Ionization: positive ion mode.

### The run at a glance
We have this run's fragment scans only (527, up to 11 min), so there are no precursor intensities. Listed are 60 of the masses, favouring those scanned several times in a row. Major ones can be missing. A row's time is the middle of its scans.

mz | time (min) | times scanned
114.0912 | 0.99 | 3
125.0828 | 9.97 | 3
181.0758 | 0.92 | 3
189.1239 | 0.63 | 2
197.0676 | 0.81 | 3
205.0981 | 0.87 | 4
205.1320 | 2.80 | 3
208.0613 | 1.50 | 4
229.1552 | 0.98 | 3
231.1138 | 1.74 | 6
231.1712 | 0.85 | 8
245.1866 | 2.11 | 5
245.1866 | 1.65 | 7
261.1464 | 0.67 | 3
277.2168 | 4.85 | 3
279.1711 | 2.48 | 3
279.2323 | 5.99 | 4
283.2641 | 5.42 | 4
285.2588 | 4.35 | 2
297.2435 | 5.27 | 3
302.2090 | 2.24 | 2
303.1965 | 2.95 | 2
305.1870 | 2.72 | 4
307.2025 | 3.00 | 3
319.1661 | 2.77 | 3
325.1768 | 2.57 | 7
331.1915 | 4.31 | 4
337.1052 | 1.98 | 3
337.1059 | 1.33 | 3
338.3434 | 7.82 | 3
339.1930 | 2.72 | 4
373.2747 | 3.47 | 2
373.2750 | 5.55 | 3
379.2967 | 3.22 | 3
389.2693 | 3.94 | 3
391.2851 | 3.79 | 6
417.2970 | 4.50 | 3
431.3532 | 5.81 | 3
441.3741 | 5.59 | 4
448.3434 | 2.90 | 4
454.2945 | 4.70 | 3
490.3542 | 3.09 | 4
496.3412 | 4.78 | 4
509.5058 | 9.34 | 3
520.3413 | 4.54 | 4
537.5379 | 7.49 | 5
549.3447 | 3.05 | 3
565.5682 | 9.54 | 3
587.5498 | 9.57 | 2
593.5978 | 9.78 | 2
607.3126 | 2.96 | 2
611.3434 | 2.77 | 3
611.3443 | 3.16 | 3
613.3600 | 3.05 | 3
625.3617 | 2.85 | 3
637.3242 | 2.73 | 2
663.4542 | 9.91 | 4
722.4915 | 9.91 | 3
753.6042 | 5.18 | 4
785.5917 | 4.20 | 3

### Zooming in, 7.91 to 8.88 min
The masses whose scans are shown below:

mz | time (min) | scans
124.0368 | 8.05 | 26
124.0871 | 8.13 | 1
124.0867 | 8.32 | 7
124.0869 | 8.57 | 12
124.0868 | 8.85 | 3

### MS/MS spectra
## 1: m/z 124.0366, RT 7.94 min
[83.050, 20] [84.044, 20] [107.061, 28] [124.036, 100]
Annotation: Ion formula probably C4H7NNaO2+. This scan alone may not settle the call.

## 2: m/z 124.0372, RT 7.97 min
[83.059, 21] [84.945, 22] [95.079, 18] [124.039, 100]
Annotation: Ion formula probably C4H7NNaO2+. This scan alone may not settle the call.

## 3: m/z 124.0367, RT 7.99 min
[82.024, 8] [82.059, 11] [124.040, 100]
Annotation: Ion formula probably C4H7NNaO2+. This scan alone may not settle the call.

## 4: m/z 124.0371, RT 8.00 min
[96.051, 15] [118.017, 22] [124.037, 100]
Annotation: Ion formula probably C4H7NNaO2+. This scan alone may not settle the call.

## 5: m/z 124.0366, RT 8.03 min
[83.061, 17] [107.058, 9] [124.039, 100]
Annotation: Ion formula probably C4H7NNaO2+. This scan alone may not settle the call.

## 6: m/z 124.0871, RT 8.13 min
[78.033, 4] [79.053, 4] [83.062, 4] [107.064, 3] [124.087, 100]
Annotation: The ion is C6H10N3+. This scan alone may not settle the call.

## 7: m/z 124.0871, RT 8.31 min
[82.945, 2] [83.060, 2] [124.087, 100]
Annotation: Ion formula probably C6H10N3+.

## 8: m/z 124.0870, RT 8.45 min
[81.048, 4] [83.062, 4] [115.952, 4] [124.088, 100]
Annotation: The ion is C6H10N3+.

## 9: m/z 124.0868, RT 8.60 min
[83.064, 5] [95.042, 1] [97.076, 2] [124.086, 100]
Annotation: The ion is C6H10N3+.

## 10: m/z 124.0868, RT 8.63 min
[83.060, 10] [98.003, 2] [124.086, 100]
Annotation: The ion is C6H10N3+. This scan alone may not settle the call.
Annotated peaks:
83.060 C4H7N2+ loss of C2H3N
124.086 precursor

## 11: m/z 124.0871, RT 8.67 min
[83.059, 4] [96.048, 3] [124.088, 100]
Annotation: The ion is C6H10N3+. This scan alone may not settle the call.
Annotated peaks:
83.059 C4H7N2+ loss of C2H3N
124.088 precursor

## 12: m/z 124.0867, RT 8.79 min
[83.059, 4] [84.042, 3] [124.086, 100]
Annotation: The ion is C6H10N3+. This scan alone may not settle the call.
Annotated peaks:
83.059 C4H7N2+ loss of C2H3N
124.086 precursor

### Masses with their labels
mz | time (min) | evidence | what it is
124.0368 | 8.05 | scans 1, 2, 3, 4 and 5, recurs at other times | tentatively C4H7NNaO2+ (perhaps background, or a peak's tail)
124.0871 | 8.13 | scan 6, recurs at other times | probably C6H10N3+ (perhaps background, or a peak's tail)
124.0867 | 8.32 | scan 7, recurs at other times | tentatively C6H10N3+ (perhaps background, or a peak's tail)
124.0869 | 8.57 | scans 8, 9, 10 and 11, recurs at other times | probably C6H10N3+ (perhaps background, or a peak's tail)
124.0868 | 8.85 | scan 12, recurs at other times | probably C6H10N3+ (perhaps background, or a peak's tail)